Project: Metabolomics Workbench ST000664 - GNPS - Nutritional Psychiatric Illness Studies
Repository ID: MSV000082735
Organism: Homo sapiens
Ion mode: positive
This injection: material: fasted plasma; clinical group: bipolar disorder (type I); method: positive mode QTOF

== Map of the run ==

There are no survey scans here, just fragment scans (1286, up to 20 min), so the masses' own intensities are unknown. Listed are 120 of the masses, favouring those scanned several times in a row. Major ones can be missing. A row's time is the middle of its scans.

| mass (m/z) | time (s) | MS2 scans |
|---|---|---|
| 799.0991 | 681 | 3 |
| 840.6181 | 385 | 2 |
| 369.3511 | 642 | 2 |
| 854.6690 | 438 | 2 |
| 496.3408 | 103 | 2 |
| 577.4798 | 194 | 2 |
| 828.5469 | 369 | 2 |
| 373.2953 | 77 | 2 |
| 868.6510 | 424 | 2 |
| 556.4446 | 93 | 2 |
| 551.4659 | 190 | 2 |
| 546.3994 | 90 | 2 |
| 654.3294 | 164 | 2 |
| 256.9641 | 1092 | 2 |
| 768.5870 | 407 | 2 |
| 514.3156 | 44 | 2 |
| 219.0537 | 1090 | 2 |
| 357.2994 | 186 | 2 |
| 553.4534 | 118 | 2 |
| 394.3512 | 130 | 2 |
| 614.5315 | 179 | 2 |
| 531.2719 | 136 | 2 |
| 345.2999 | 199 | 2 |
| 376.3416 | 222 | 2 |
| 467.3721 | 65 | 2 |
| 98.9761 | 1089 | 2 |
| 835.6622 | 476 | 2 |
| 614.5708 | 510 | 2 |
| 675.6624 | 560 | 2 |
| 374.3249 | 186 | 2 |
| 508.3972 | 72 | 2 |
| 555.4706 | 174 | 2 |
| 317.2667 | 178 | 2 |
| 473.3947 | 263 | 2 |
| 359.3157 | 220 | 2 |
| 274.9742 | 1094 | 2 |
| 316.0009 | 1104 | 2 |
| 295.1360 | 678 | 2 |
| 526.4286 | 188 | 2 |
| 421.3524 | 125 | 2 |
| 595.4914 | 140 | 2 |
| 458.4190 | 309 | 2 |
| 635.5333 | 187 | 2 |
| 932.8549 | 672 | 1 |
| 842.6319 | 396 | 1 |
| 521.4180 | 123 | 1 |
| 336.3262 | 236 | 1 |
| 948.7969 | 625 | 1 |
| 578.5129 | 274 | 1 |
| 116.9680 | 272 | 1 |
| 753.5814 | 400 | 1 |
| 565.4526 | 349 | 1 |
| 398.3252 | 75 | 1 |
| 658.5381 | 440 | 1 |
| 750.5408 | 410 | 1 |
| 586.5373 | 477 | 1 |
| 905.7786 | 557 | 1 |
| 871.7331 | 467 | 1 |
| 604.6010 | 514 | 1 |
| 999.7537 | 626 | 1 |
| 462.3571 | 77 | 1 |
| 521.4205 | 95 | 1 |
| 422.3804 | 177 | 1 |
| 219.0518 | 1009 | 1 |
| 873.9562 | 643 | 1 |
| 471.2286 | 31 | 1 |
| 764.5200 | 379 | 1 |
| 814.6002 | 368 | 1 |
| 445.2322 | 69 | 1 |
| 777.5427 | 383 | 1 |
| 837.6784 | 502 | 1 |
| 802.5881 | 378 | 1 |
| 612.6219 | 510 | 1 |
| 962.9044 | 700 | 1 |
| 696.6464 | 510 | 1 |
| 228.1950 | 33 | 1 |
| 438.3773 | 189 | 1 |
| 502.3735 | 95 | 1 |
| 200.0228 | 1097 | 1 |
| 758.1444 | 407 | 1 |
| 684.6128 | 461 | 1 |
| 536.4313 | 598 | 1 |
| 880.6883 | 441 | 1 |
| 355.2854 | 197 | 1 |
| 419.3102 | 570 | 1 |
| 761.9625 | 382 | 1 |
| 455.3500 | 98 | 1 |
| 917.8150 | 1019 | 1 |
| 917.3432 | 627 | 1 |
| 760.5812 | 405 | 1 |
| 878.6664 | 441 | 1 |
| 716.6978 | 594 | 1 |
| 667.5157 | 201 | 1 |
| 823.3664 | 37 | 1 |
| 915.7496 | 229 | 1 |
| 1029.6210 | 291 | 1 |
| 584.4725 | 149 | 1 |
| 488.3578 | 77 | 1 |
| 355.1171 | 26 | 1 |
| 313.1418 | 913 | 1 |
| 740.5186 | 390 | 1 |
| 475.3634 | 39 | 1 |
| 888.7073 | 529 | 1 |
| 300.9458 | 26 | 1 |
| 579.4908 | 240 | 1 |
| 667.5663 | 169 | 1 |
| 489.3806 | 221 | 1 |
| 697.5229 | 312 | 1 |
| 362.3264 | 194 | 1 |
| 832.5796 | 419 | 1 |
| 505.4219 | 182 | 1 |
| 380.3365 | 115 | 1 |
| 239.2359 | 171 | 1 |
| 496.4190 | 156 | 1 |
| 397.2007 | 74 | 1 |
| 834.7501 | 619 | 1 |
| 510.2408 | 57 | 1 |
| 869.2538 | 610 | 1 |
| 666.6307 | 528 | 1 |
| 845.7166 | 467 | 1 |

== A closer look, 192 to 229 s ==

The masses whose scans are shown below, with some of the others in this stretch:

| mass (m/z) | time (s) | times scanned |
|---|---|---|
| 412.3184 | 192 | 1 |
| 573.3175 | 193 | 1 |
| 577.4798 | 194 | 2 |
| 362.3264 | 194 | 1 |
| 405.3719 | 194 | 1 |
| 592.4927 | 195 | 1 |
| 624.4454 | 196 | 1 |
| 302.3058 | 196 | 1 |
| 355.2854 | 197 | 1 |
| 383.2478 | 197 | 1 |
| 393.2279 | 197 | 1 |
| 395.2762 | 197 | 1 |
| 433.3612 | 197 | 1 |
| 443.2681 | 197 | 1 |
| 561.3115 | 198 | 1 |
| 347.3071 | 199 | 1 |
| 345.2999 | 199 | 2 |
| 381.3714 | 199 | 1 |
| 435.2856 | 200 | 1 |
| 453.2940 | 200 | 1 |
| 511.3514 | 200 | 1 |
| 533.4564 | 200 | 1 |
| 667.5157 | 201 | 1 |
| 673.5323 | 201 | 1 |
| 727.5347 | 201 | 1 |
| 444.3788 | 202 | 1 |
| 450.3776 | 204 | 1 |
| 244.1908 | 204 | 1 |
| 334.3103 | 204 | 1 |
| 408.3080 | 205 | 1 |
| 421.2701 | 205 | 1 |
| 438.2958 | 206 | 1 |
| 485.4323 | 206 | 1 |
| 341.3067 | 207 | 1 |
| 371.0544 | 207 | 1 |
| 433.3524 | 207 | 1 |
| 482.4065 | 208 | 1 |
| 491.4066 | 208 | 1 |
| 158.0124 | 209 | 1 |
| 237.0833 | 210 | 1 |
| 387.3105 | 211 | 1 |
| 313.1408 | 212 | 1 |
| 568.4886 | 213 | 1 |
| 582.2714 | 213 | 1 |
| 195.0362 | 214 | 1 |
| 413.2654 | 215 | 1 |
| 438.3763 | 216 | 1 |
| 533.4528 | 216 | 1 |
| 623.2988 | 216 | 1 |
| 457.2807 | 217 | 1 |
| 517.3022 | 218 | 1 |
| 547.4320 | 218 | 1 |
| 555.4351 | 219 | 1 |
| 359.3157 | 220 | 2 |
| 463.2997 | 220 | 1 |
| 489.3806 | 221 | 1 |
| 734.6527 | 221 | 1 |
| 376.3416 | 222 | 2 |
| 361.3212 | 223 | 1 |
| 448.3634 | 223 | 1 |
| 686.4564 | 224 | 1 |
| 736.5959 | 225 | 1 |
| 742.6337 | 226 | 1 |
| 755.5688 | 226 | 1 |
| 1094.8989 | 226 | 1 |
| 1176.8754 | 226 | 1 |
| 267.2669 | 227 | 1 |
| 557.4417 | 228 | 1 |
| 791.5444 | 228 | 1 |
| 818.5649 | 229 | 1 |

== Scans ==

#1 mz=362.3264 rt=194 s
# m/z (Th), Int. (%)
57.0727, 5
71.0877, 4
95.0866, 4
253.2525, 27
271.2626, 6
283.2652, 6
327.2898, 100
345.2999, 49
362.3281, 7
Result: Likely the lipid MG 17:0 (C20H40O4, [M+NH4]+). Confidence 0.83.
Peak assignments: m/z 95.0866 C7H11+; m/z 253.2525 C17H33O+; m/z 271.2626 C17H35O2+; m/z 283.2652 C18H35O2+; m/z 327.2898 C20H39O3+; m/z 345.2999 C20H41O4+; m/z 362.3281 precursor

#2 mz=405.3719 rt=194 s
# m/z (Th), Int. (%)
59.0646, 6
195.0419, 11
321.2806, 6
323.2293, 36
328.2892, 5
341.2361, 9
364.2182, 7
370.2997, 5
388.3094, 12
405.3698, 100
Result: Formula: undetermined. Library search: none.

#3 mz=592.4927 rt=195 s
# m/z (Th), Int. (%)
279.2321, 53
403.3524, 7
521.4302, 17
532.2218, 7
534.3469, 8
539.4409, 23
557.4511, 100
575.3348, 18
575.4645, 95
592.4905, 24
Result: Candidate ion formulas, none certain: C34H67NNaO5+ 0.13. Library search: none.

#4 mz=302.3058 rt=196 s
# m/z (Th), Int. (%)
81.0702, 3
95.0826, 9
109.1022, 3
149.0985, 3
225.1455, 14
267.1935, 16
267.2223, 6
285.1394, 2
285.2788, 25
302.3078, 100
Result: Composition C18H40NO2+; not identified further. A better scan would help confirm this.

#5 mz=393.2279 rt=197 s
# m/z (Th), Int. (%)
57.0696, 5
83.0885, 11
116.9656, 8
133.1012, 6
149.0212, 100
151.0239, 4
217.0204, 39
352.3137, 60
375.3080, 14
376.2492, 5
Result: Fragments with one fitting formula: 133.1012 C10H13+, 57.0696 C4H9+. Formula: undetermined. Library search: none.

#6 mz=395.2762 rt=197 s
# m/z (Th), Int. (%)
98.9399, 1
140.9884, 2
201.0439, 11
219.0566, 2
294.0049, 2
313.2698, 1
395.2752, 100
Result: Best ion formula, uncertain: C21H40NaO5+. This ion alone may not settle the call.

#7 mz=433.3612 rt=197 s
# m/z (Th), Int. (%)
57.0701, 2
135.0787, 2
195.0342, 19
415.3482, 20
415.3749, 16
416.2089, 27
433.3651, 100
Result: Best ion formula, uncertain: C26H50NaO3+. This ion alone may not settle the call.

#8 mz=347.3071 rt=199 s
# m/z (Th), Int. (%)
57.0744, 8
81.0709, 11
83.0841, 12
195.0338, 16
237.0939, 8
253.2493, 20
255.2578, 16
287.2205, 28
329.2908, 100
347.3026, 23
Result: Fragments with one fitting formula: 81.0709 C6H9+. Formula: undetermined. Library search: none.

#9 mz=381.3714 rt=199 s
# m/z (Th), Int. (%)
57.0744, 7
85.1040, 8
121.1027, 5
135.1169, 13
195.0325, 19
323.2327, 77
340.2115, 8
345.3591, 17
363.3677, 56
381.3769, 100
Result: Best ion formula, uncertain: C25H49O2+. A better scan would help confirm this.

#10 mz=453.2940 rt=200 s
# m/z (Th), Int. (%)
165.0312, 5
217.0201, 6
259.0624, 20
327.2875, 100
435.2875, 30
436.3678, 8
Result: Best ion formula, uncertain: C22H46O7P+. A better scan would help confirm this.

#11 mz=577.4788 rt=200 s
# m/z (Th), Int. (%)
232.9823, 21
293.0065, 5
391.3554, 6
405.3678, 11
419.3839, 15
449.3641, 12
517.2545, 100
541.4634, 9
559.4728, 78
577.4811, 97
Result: Best ion formula, uncertain: C36H65O5+. A better scan would help confirm this.

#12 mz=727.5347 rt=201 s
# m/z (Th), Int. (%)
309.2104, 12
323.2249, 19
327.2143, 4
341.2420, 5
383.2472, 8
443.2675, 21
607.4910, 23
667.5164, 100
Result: Losses from the precursor: C2H4O2 to 667.5164. Candidate ion formulas, none certain: C40H76N2O7P+ 0.16. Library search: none.

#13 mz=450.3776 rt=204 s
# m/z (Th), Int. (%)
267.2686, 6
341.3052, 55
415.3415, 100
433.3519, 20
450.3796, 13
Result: Tentatively 3-(2,3-Dihydroxypropoxy)-2-hydroxypropyl stearate, CCCCCCCCCCCCCCCCCC(=O)OCC(O)COCC(O)CO or a related isomer (C24H48O6, [M+NH4]+). Confidence 0.65. Class: Glycerolipids.
Peak assignments: m/z 341.3052 C21H41O3+; m/z 415.3415 C24H47O5+; m/z 433.3519 C24H49O6+; m/z 450.3796 precursor

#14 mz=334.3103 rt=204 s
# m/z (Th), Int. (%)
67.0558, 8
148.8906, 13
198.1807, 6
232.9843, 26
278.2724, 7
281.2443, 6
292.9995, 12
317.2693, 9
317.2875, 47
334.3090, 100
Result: Best ion formula, uncertain: C22H40NO+.

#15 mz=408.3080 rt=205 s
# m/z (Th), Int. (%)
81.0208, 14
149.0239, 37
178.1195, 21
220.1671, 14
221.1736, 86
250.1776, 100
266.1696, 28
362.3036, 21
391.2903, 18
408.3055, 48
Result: Best ion formula, uncertain: C22H43NNaO4+. This ion alone may not settle the call. Confidence 0.60.
Peak assignments: m/z 81.0208 C4H3NO+•; m/z 178.1195 C9H17NNaO+; m/z 220.1671 C12H23NNaO+; m/z 221.1736 C11H25O4+; m/z 250.1776 C13H25NNaO2+; m/z 362.3036 C21H41NNaO2+; m/z 408.3055 precursor

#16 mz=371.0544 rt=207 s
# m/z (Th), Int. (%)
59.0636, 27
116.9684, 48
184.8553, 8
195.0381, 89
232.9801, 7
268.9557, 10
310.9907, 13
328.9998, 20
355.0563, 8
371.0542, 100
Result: Reads as metal adduct ion. A better scan would help confirm this. Confidence 0.70.

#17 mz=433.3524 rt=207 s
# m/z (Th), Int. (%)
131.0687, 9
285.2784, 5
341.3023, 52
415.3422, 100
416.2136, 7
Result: Comes out with scan 13, and together they fit one molecule, C24H48O6, as [M+NH4]+ there and [M+H]+ here. Going by this scan only: Candidate ion formulas, none certain: C25H45N4O2+ 0.29. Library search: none.

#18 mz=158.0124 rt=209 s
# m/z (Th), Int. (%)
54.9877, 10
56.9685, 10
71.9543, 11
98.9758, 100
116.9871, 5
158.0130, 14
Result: Reads as inorganic or metal-containing ion. Confidence 0.80.

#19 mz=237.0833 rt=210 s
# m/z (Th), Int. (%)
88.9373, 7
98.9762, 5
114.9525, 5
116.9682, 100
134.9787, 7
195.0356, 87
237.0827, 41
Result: Reads as inorganic or metal-containing ion. Confidence 0.93.

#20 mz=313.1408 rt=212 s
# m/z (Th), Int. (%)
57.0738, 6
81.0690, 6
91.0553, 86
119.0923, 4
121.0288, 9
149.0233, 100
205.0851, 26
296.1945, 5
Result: [M+H]+ of C19H20O4; probably Benzyl butyl phthalate, CCCCOC(=O)c1ccccc1C(=O)OCc1ccccc1 or a near isomer. Confidence 0.80. Class: Benzene and substituted derivatives.
Peak assignments: m/z 81.0690 C6H9+; m/z 91.0553 C7H7+; m/z 121.0288 C7H5O2+; m/z 149.0233 C8H5O3+; m/z 205.0851 C12H13O3+
Chance of each structure for C19H20O4 [M+H]+: Benzyl butyl phthalate, CCCCOC(=O)c1ccccc1C(=O)OCc1ccccc1 0.44; none of these 0.56

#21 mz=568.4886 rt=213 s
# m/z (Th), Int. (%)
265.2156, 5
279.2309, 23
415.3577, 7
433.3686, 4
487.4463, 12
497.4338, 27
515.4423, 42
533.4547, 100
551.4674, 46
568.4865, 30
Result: Losses from the precursor: NH3 to 551.4674, H2O + NH3 to 533.4547. Formula: undetermined. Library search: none.

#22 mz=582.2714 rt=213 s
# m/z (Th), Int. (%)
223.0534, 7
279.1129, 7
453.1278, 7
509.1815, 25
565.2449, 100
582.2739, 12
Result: Best ion formula, uncertain: C29H46NO7P2+. Confidence 0.59.
Peak assignments: m/z 279.1129 C8H25O6P2+; m/z 565.2449 C29H43O7P2+; m/z 582.2739 precursor

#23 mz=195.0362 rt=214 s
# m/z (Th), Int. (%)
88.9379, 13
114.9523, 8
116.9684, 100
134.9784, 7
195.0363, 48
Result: Reads as inorganic or metal-containing ion. Confidence 0.80.

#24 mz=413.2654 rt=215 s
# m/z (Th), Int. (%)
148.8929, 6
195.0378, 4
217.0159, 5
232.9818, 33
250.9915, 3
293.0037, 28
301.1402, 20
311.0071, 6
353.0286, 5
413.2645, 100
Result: Best ion formula, uncertain: C24H38NaO4+.

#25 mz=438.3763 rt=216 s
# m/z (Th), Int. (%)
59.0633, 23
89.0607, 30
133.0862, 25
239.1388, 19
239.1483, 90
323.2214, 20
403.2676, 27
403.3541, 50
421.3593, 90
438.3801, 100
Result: Composition C23H52NO6+; not identified further. A better scan would help confirm this.

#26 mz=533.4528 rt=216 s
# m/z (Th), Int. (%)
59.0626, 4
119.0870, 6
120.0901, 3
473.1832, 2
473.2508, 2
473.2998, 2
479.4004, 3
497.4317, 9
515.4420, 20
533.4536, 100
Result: Fragments with one fitting formula: 119.0870 C9H11+. Candidate ion formulas, none certain: C29H61N2O6+ 0.12. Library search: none.

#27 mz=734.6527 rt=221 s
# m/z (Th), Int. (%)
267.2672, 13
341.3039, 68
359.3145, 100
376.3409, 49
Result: Tentatively the lipid MG 18:0 (C21H42O4, [2M+NH4]+). This ion alone may not settle the call. Confidence 0.60.
Peak assignments: m/z 267.2672 C18H35O+; m/z 341.3039 C21H41O3+; m/z 359.3145 C21H43O4+; m/z 376.3409 C21H46NO4+

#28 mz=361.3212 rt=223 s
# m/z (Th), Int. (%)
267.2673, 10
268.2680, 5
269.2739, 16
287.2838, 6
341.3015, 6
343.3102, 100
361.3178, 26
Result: Best ion formula, uncertain: C21H43O4+. The selected precursor is its M+2 isotope peak.

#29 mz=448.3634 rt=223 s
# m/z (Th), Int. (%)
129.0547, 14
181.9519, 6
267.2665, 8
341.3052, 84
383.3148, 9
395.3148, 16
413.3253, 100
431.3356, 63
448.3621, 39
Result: Best ion formula, uncertain: C24H50NO6+.
Peak assignments: m/z 129.0547 C6H9O3+; m/z 341.3052 C21H41O3+; m/z 383.3148 C23H43O4+; m/z 395.3148 C24H43O4+; m/z 413.3253 C24H45O5+; m/z 431.3356 C24H47O6+; m/z 448.3621 precursor

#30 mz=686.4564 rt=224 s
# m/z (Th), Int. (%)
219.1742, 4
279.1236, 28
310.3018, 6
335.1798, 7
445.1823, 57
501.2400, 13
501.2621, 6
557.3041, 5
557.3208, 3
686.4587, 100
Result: Best ion formula, uncertain: C40H64NO8+. A better scan would help confirm this.

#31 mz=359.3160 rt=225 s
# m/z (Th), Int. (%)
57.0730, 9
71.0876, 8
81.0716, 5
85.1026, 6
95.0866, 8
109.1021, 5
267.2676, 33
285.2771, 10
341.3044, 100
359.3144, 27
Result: Appears at about the same time as scan 27, and the two masses fit one molecule, C21H42O4, as [2M+NH4]+ there and [M+H]+ here. [M+H]+ of C21H42O4. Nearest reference: MG 18:0; the fit is partial. Compound class: monoacylglycerol.
Peak assignments: m/z 85.1026 C6H13+; m/z 95.0866 C7H11+; m/z 109.1021 C8H13+; m/z 267.2676 C18H35O+; m/z 341.3044 C21H41O3+; m/z 359.3144 precursor

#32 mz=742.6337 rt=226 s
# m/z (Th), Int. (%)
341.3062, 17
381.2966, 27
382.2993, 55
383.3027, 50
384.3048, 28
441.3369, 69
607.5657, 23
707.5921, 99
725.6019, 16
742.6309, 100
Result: Formula only (level 4): ion C47H84NO5+; adduct uncertain.
Peak assignments: m/z 341.3062 C21H41O3+; m/z 384.3048 C26H40O2+•; m/z 441.3369 C29H45O3+; m/z 607.5657 C39H75O4+; m/z 742.6309 precursor

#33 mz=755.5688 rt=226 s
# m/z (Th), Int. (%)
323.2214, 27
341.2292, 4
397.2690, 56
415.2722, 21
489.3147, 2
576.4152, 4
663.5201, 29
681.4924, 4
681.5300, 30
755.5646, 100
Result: Candidate ion formulas, none certain: C41H79N4O6S+ 0.12. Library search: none.

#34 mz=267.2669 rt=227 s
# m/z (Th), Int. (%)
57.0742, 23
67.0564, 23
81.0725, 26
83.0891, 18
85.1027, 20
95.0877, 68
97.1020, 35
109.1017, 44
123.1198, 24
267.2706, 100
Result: Composition C18H35O+; not identified further. A better scan would help confirm this. Much of the strong signal is not assigned to this ion.

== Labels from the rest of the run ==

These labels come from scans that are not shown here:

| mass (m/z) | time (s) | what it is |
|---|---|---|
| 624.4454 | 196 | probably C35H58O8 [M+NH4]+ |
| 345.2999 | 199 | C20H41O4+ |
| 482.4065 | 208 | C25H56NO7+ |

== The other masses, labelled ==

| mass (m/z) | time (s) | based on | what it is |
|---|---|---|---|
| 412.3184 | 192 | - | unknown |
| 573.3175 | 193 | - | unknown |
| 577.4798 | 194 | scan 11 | tentatively C36H65O5+ |
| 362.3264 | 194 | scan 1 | likely MG 17:0, C20H40O4 [M+NH4]+ |
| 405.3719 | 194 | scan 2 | unknown |
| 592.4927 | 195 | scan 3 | unknown |
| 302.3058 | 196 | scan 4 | probably C18H40NO2+ |
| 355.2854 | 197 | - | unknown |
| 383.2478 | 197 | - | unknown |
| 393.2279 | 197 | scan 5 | unknown |
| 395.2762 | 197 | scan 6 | tentatively C21H40NaO5+ |
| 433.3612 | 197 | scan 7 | tentatively C26H50NaO3+ |
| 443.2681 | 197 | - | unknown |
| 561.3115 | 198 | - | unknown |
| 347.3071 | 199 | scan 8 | unknown |
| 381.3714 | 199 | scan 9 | tentatively C25H49O2+ |
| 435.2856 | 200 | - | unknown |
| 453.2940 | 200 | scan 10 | tentatively C22H46O7P+ |
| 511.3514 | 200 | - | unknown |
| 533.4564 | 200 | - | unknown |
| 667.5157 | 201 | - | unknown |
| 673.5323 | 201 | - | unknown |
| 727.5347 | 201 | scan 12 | unknown |
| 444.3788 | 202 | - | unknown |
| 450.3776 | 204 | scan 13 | tentatively 3-(2,3-Dihydroxypropoxy)-2-hydroxypropyl stearate or an isomer, C24H48O6 [M+NH4]+, usually a lab contaminant |
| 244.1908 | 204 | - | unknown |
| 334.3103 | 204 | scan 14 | tentatively C22H40NO+ |
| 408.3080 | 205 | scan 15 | tentatively C22H43NNaO4+ |
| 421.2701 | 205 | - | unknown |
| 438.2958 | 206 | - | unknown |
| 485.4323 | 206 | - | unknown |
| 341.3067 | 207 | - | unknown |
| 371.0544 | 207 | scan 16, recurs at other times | probably a metal adduct ion (perhaps background, or a peak's tail) |
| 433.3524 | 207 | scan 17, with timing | probably [M+H]+ of the molecule that gives 450.3776 (C24H48O6), usually a lab contaminant |
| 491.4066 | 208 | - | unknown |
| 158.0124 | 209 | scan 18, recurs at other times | probably an inorganic or metal-containing ion (perhaps background, or a peak's tail) |
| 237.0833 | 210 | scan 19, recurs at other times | probably an inorganic or metal-containing ion (perhaps background, or a peak's tail) |
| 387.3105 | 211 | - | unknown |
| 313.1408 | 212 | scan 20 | likely Benzyl butyl phthalate or an isomer, C19H20O4 [M+H]+, usually a lab contaminant |
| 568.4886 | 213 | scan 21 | unknown |
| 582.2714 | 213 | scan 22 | tentatively C29H46NO7P2+ |
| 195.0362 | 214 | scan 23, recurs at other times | probably an inorganic or metal-containing ion (perhaps background, or a peak's tail) |
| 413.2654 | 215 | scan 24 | tentatively C24H38NaO4+ |
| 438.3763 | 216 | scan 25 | probably C23H52NO6+ |
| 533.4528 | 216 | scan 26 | unknown |
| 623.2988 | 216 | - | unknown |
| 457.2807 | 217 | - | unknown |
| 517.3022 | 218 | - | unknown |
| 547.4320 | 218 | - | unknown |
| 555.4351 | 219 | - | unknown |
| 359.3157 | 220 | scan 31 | tentatively MG 18:0 or an isomer, C21H42O4 [M+H]+ |
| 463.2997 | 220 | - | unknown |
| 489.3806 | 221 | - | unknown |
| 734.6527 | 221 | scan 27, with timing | probably [2M+NH4]+ of the molecule that gives 359.3157 (tentatively MG 18:0 or an isomer) |
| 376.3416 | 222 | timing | probably [M+NH4]+ of the molecule that gives 359.3157 (tentatively MG 18:0 or an isomer) |
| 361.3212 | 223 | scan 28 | perhaps an isotope peak of C21H43O4+ |
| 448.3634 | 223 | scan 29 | tentatively C24H50NO6+ |
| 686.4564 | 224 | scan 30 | tentatively C40H64NO8+ |
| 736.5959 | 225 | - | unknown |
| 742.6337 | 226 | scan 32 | C47H84NO5+ |
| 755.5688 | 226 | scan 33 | unknown |
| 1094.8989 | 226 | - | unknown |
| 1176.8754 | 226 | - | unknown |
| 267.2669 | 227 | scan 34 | probably C18H35O+ (the spectrum may be mixed) |
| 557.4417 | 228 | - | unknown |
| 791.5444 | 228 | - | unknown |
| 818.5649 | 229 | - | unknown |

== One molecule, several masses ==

- At 204 s, 2 masses probably come from one molecule, tentatively 3-(2,3-Dihydroxypropoxy)-2-hydroxypropyl stearate or an isomer (C24H48O6), usually a lab contaminant: 450.3776 [M+NH4]+ and 433.3524 [M+H]+.
- At 220 s, 3 masses probably come from one molecule, tentatively MG 18:0 or an isomer (C21H42O4): 359.3157 [M+H]+, 376.3416 [M+NH4]+ and 734.6527 [2M+NH4]+.